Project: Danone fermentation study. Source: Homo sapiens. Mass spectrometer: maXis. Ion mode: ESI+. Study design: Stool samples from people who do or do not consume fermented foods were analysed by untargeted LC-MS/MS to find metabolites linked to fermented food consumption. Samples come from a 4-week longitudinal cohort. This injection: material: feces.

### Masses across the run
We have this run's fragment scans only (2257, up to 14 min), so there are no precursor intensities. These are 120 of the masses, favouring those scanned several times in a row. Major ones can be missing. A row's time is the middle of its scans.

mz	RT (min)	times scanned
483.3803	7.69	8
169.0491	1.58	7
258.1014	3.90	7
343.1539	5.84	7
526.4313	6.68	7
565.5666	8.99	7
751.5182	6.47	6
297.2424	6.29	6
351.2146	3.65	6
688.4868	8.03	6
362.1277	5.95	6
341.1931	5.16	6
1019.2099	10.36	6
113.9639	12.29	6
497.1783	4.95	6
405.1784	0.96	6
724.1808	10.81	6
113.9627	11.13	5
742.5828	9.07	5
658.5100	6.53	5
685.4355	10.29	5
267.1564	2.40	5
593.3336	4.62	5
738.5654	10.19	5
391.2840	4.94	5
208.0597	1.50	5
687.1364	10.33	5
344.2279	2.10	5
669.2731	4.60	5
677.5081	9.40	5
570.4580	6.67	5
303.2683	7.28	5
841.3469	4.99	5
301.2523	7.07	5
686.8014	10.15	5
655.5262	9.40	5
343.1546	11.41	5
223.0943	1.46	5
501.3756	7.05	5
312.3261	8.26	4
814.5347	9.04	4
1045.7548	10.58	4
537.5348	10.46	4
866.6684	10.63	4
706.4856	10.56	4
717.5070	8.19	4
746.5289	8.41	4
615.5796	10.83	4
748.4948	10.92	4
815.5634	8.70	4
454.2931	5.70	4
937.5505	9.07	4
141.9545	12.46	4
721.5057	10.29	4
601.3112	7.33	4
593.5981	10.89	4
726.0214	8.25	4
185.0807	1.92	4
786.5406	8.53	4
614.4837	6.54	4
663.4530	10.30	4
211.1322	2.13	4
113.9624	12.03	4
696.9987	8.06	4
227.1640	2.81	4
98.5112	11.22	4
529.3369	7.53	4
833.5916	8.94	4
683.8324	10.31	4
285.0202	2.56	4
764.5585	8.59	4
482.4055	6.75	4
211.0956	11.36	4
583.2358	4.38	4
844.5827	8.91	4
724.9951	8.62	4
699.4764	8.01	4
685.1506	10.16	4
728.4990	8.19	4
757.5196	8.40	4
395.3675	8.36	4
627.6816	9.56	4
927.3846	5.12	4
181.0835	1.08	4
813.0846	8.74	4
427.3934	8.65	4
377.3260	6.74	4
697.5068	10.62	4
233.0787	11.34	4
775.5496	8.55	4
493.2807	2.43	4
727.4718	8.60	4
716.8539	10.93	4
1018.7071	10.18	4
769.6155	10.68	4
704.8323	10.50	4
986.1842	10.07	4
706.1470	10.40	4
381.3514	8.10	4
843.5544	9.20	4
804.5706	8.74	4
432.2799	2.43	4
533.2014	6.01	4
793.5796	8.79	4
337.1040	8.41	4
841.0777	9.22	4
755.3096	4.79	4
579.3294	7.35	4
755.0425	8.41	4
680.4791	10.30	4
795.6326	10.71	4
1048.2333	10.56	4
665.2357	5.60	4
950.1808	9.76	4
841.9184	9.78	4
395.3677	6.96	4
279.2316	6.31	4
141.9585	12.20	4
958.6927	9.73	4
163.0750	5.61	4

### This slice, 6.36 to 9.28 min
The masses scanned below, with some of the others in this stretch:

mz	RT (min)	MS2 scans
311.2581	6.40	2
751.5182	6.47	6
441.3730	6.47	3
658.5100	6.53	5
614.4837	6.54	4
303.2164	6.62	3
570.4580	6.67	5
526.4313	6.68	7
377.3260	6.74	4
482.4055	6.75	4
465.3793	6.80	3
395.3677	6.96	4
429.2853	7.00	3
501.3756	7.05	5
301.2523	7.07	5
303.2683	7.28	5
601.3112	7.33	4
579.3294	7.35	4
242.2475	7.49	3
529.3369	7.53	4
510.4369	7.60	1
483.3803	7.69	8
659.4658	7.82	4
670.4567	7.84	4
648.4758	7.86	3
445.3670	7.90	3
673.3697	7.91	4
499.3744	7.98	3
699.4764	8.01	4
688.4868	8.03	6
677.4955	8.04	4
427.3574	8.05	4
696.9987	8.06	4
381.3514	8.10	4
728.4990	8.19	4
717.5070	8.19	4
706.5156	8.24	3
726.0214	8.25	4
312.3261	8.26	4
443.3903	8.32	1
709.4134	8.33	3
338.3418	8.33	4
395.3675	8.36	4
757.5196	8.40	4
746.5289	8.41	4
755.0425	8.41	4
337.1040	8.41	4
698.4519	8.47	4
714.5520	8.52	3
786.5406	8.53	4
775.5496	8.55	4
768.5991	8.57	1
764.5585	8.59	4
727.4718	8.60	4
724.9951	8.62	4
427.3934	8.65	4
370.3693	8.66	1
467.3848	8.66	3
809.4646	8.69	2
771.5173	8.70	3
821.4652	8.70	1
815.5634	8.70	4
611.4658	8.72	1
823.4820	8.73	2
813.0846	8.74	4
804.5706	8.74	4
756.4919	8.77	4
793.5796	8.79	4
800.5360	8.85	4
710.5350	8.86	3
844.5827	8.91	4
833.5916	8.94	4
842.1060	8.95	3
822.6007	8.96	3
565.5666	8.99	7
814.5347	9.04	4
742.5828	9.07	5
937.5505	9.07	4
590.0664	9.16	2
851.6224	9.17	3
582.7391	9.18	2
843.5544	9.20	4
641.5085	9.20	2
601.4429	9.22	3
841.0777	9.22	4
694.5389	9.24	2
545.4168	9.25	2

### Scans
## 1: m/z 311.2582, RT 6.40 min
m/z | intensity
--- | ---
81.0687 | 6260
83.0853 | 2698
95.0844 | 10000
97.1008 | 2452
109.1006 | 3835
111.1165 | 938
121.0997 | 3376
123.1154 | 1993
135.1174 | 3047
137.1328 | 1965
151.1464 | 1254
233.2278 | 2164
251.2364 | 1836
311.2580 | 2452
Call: Ion formula C19H35O3+; adduct and structure open. This scan alone may not settle the call.

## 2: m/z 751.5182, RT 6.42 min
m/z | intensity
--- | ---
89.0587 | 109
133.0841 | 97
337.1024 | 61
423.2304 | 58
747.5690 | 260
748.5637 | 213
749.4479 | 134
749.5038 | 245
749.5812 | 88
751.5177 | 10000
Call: Ion formula C37H76NaO13+; adduct and structure open. Another ion of the same compound would help confirm this.

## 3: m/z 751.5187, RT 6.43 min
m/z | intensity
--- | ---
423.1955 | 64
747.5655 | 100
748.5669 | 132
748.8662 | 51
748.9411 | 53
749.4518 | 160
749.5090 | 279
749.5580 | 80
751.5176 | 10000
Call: Tentative composition C37H76NaO13+. Another ion of the same compound would help confirm this.

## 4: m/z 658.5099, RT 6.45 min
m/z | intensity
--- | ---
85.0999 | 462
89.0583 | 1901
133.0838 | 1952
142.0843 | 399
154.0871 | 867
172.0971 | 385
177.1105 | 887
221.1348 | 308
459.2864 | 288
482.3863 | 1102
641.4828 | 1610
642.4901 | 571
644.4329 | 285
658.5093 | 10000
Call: Tentative composition C33H72NO11+. This scan alone may not settle the call.

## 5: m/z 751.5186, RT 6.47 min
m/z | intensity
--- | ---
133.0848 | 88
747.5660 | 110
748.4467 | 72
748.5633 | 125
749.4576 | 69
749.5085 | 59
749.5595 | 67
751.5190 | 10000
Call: Tentative composition C37H76NaO13+. Another ion of the same compound would help confirm this.

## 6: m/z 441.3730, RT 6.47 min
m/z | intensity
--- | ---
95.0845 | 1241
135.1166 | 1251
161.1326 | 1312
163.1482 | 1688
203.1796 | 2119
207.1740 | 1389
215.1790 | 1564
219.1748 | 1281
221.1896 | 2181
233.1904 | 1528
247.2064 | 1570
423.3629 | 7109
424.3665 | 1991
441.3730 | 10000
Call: Tentatively Soyaspongenol C, CC1(C)C=CC2(C)CCC3(C)C(=CCC4C5(C)CCC(O)C(C)(CO)C5CCC43C)C2C1 or a related isomer (C30H48O2, [M+H]+). (p = 0.58). Class: Prenol lipids.
Structure candidates for C30H48O2 [M+H]+, most likely first:
  Soyaspongenol C, CC1(C)C=CC2(C)CCC3(C)C(=CCC4C5(C)CCC(O)C(C)(CO)C5CCC43C)C2C1: 0.27
  CC1(C)CCC23CCC4(C)C(CCC5C6(C)CC(=O)CC(C)(C)C6CCC54C)C2C1OC3: 0.11
  allobetulone, CC1(C)CCC23CCC4(C)C(CCC5C6(C)CCC(=O)C(C)(C)C6CCC54C)C2C1OC3: 0.08
  something else: 0.54
Assigned peaks:
  m/z 441.3730 precursor
  m/z 423.3629 C30H47O+ (loss of H2O)
  m/z 247.2064 C17H27O+ (loss of C13H22O)
  m/z 233.1904 C16H25O+
  m/z 221.1896 C15H25O+
  m/z 219.1748 C15H23O+
  m/z 215.1790 C16H23+
  m/z 207.1740 C14H23O+
  m/z 203.1796 C15H23+
  m/z 163.1482 C12H19+
  m/z 161.1326 C12H17+
  m/z 135.1166 C10H15+
  m/z 95.0845 C7H11+

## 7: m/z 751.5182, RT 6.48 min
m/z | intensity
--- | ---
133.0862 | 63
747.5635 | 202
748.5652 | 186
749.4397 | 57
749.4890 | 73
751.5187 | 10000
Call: Tentative composition C37H76NaO13+. Another ion of the same compound would help confirm this.

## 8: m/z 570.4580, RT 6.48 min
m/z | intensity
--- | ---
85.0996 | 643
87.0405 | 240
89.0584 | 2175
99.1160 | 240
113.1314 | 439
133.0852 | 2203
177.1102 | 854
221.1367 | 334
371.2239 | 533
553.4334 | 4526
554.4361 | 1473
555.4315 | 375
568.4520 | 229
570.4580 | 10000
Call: Tentative composition C29H64NO9+. The call may need more than this one scan.

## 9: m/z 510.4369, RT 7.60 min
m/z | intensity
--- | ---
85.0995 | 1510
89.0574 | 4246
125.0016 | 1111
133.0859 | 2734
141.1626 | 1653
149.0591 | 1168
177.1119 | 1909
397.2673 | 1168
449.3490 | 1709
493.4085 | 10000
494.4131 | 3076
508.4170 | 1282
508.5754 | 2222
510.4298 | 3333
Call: Precursor loses NH3 to 493.4085. Fragments with one fitting formula: 133.0859 C6H13O3+. Formula: undetermined. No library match.

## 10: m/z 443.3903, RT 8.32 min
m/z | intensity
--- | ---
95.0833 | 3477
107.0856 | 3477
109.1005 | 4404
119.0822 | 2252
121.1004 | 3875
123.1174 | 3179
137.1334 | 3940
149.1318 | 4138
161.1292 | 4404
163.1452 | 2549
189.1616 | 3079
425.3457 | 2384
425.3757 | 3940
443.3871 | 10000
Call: Ion formula C30H51O2+; adduct and structure open. This scan alone may not settle the call.

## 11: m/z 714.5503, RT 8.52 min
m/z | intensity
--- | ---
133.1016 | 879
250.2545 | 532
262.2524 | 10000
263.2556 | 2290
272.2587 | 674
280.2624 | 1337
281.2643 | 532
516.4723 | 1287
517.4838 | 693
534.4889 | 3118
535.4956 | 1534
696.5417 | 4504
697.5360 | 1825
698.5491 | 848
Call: Tentatively the lipid HexCer 34:2;O3 (C40H75NO9, [M+H]+). (p = 0.59).
Assigned peaks:
  m/z 696.5417 C40H74NO8+ (loss of H2O)
  m/z 534.4889 C34H64NO3+ (loss of C6H12O6)
  m/z 517.4838 C31H65O5+ (loss of C9H11NO4)
  m/z 280.2624 C18H34NO+
  m/z 272.2587 C16H34NO2+
  m/z 262.2524 C18H32N+
  m/z 133.1016 C10H13+

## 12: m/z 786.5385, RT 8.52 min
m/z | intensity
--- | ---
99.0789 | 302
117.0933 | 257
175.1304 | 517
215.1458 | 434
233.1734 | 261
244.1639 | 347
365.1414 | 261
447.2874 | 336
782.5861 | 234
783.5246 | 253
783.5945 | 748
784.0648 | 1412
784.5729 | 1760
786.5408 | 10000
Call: Tentative composition C46H77NO7P+. This scan alone may not settle the call.

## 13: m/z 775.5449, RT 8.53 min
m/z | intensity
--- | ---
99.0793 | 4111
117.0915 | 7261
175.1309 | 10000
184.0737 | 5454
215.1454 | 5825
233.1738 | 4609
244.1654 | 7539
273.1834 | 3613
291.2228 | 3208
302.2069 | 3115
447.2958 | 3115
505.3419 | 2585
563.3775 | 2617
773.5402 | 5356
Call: Fragments with one fitting formula: 117.0915 C6H13O2+. Formula: undetermined. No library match.

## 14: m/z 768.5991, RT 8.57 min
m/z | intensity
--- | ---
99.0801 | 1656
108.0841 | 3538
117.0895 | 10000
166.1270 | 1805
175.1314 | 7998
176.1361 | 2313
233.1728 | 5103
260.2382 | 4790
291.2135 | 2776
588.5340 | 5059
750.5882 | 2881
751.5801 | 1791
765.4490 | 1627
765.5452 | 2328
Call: Tentative composition C44H82NO9+. This scan alone may not settle the call.

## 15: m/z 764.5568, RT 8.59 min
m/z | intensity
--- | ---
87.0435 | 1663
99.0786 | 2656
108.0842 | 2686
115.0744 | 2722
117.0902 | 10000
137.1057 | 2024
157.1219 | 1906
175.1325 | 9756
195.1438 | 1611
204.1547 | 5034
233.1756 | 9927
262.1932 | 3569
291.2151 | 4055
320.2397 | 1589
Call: Tentative composition C44H79NO7P+. This scan alone may not settle the call.

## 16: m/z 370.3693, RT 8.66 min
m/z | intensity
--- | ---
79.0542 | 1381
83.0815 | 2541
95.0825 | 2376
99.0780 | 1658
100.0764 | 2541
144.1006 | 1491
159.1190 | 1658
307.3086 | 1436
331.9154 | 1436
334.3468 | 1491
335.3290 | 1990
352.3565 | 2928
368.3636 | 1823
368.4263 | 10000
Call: Precursor loses 2 H2O to 334.3468. Fragments with one fitting formula: 79.0542 C6H7+. Formula: undetermined. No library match.

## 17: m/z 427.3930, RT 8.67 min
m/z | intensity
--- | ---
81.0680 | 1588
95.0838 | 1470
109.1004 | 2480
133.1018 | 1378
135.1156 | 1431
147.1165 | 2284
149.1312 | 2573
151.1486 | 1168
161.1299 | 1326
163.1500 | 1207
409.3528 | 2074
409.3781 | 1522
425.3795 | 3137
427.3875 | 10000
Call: Fragments with one fitting formula: 151.1486 C11H19+, 147.1165 C11H15+, 109.1004 C8H13+. Formula: undetermined. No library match.

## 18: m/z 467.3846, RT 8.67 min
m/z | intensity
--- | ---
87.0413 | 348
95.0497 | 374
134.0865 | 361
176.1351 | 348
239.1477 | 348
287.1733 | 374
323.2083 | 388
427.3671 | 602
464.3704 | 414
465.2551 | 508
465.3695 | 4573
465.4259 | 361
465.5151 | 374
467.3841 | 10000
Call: Tentative composition C30H52NaO2+. This scan alone may not settle the call.

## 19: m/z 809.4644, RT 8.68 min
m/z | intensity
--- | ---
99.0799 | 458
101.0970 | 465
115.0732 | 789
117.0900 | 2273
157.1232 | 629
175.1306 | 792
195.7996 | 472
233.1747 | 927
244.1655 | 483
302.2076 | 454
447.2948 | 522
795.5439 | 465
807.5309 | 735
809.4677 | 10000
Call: Tentative composition C43H69O14+. This scan alone may not settle the call.

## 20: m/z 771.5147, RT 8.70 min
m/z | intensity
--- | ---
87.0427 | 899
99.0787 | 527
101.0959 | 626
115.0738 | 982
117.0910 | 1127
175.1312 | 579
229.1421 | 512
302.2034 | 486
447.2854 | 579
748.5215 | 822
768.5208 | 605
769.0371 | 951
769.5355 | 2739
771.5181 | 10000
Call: Fragments with one fitting formula: 117.0910 C6H13O2+, 101.0959 C6H13O+. Formula: undetermined. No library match.

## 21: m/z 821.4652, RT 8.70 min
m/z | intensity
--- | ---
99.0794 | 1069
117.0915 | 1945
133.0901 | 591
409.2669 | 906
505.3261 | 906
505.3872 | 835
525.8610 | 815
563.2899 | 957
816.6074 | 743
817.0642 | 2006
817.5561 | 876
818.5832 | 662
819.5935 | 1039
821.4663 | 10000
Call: Tentative composition C42H70NaO14+.

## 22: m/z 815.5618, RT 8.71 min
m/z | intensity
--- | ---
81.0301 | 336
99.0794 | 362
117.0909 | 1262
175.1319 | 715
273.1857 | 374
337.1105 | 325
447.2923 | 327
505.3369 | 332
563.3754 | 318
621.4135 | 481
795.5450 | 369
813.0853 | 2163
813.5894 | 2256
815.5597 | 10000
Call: Tentative composition C42H82NNaO10P+. The selected precursor is its M+1 isotope peak.

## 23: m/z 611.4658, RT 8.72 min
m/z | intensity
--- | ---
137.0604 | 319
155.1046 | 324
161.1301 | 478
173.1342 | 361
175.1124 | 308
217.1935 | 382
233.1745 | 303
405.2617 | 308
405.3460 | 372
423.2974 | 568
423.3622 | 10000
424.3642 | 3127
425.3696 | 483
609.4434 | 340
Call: Ion C39H63O5+, likely [M+H]+ of C39H62O5; structure open. This scan alone may not settle the call. (p = 0.81).
Assigned peaks:
  m/z 423.3622 C30H47O+ (loss of C9H16O4)

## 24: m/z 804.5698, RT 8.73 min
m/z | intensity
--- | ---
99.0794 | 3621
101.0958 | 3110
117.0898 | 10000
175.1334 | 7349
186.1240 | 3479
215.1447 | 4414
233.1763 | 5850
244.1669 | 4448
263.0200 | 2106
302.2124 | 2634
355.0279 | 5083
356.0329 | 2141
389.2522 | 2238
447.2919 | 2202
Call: Formula: undetermined. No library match.

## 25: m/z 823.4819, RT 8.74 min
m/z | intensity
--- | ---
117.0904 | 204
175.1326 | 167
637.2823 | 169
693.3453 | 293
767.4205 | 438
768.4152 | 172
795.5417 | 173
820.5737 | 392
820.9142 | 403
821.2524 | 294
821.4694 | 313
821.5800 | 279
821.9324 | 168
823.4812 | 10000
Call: Tentative composition C42H72NaO14+. This scan alone may not settle the call.

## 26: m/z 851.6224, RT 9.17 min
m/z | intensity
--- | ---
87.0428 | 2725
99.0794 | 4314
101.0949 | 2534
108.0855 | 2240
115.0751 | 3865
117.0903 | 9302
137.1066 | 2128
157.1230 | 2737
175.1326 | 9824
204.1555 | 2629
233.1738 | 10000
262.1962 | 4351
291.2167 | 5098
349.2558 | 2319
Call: Fragments with one fitting formula: 137.1066 C8H13N2+, 115.0751 C6H11O2+. Formula: undetermined. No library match.

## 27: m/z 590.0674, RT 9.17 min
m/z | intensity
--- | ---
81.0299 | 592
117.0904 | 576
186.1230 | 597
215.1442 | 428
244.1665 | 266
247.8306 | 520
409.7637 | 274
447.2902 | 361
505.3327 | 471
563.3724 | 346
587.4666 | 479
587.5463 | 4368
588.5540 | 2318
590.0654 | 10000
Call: Likely inorganic or metal-containing ion. (p = 0.80)

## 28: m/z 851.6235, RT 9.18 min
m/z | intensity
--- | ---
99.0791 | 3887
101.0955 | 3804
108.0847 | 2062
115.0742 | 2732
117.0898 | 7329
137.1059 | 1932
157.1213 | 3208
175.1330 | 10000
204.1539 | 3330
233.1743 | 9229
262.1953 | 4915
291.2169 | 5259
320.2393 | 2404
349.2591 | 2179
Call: Formula: undetermined. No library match.

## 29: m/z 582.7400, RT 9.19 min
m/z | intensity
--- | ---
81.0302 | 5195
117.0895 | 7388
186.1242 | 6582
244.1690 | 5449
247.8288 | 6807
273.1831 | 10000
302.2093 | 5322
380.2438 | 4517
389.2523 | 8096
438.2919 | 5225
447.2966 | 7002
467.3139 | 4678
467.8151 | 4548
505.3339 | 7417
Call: Formula: undetermined. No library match.

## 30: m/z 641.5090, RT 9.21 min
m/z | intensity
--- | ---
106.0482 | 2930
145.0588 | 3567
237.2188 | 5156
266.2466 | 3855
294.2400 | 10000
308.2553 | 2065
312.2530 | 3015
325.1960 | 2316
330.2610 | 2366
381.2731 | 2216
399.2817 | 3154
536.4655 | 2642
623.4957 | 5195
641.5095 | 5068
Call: Tentative composition C36H69N2O7+. This scan alone may not settle the call.

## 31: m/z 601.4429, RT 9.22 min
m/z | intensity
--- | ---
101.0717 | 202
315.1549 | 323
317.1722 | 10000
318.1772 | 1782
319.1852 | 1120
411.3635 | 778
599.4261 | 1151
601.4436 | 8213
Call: Tentative composition C37H61O6+. This scan alone may not settle the call.

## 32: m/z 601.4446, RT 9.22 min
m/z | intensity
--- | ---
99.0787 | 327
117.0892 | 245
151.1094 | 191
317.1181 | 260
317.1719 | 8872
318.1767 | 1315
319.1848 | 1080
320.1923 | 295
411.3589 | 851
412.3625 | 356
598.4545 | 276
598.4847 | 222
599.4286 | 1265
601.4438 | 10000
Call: Tentative composition C37H61O6+. This scan alone may not settle the call.

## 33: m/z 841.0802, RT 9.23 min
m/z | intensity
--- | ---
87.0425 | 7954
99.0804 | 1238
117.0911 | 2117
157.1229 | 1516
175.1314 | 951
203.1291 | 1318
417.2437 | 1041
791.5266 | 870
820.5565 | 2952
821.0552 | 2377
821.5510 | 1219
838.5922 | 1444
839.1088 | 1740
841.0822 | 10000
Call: Fragments with one fitting formula: 117.0911 C6H13O2+, 99.0804 C6H11O+. Formula: undetermined. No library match.

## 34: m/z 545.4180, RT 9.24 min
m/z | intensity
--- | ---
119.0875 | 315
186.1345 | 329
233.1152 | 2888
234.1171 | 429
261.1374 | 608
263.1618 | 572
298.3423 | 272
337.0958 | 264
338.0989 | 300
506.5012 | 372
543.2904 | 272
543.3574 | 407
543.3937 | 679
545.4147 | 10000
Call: Formula: undetermined. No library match.

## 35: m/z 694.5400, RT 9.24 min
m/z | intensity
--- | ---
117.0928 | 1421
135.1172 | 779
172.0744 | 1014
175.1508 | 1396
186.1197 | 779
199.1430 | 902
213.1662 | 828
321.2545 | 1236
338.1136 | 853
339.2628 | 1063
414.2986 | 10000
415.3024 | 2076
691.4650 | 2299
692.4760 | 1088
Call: Tentative composition C44H72NO5+.

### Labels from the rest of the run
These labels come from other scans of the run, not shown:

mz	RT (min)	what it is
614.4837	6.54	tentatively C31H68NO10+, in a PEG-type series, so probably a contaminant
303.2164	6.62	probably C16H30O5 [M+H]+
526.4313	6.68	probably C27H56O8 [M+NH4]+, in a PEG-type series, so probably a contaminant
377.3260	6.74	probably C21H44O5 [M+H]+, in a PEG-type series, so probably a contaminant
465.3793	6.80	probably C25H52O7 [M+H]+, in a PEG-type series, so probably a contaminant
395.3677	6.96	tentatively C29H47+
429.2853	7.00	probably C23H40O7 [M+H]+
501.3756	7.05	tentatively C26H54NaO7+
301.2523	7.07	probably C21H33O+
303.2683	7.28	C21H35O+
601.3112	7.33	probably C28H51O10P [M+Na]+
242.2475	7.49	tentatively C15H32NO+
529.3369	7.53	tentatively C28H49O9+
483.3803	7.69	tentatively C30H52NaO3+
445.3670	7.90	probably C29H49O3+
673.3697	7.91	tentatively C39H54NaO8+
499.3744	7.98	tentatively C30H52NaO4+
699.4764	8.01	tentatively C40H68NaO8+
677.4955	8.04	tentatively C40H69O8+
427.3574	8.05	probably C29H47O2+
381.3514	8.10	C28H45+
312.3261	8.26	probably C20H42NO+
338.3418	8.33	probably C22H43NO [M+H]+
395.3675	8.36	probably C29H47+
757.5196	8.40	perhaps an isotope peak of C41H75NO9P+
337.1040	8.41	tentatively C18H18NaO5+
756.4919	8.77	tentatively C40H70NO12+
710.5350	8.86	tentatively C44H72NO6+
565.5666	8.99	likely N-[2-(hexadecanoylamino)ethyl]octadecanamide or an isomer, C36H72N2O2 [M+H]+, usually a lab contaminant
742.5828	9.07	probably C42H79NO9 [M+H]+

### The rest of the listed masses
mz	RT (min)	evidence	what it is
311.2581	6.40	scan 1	probably C19H35O3+
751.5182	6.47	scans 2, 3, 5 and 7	probably C37H76NaO13+
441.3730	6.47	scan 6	tentatively Soyaspongenol C or an isomer, C30H48O2 [M+H]+
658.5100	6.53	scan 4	tentatively C33H72NO11+, in a PEG-type series, so probably a contaminant
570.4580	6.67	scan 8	tentatively C29H64NO9+, in a PEG-type series, so probably a contaminant
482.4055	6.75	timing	probably [M+NH4]+ of the molecule that gives 465.3793 (C25H52O7), in a PEG-type series, so probably a contaminant
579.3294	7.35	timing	probably [M+H]+ of the molecule that gives 601.3112 (C28H51O10P)
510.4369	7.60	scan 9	unassigned
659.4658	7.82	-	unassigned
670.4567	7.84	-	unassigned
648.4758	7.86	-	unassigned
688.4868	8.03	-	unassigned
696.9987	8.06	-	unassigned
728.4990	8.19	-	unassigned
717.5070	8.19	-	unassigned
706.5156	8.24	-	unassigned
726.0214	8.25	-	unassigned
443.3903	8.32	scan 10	probably C30H51O2+
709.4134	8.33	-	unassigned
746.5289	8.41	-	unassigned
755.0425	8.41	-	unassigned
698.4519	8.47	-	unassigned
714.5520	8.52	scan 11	tentatively HexCer 34:2;O3, C40H75NO9 [M+H]+
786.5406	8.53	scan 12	tentatively C46H77NO7P+
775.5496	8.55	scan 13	unassigned
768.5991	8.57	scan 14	tentatively C44H82NO9+
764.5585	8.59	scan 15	tentatively C44H79NO7P+
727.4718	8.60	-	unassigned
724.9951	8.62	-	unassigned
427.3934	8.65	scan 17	unassigned
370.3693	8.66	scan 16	unassigned
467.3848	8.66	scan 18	tentatively C30H52NaO2+
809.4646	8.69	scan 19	tentatively C43H69O14+
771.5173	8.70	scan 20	unassigned
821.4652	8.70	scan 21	tentatively C42H70NaO14+
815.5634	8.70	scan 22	perhaps an isotope peak of C42H82NNaO10P+
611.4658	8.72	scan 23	probably C39H62O5 [M+H]+
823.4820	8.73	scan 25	tentatively C42H72NaO14+
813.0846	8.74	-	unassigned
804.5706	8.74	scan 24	unassigned
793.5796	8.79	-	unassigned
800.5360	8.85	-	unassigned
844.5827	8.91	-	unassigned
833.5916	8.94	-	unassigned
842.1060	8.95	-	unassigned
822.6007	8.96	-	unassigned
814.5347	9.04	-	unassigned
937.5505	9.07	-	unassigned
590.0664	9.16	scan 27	probably an inorganic or metal-containing ion
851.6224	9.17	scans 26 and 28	unassigned
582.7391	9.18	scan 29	unassigned
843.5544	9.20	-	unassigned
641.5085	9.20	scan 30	tentatively C36H69N2O7+
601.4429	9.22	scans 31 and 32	tentatively C37H61O6+
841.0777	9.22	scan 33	unassigned
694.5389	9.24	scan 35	tentatively C44H72NO5+
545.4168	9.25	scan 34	unassigned

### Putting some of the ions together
- At 6.80 min, 2 masses probably come from one molecule, C25H52O7, in a PEG-type series, so probably a contaminant: 465.3793 [M+H]+ and 482.4055 [M+NH4]+.
- At 7.33 min, 2 masses probably come from one molecule, C28H51O10P: 601.3112 [M+Na]+ and 579.3294 [M+H]+.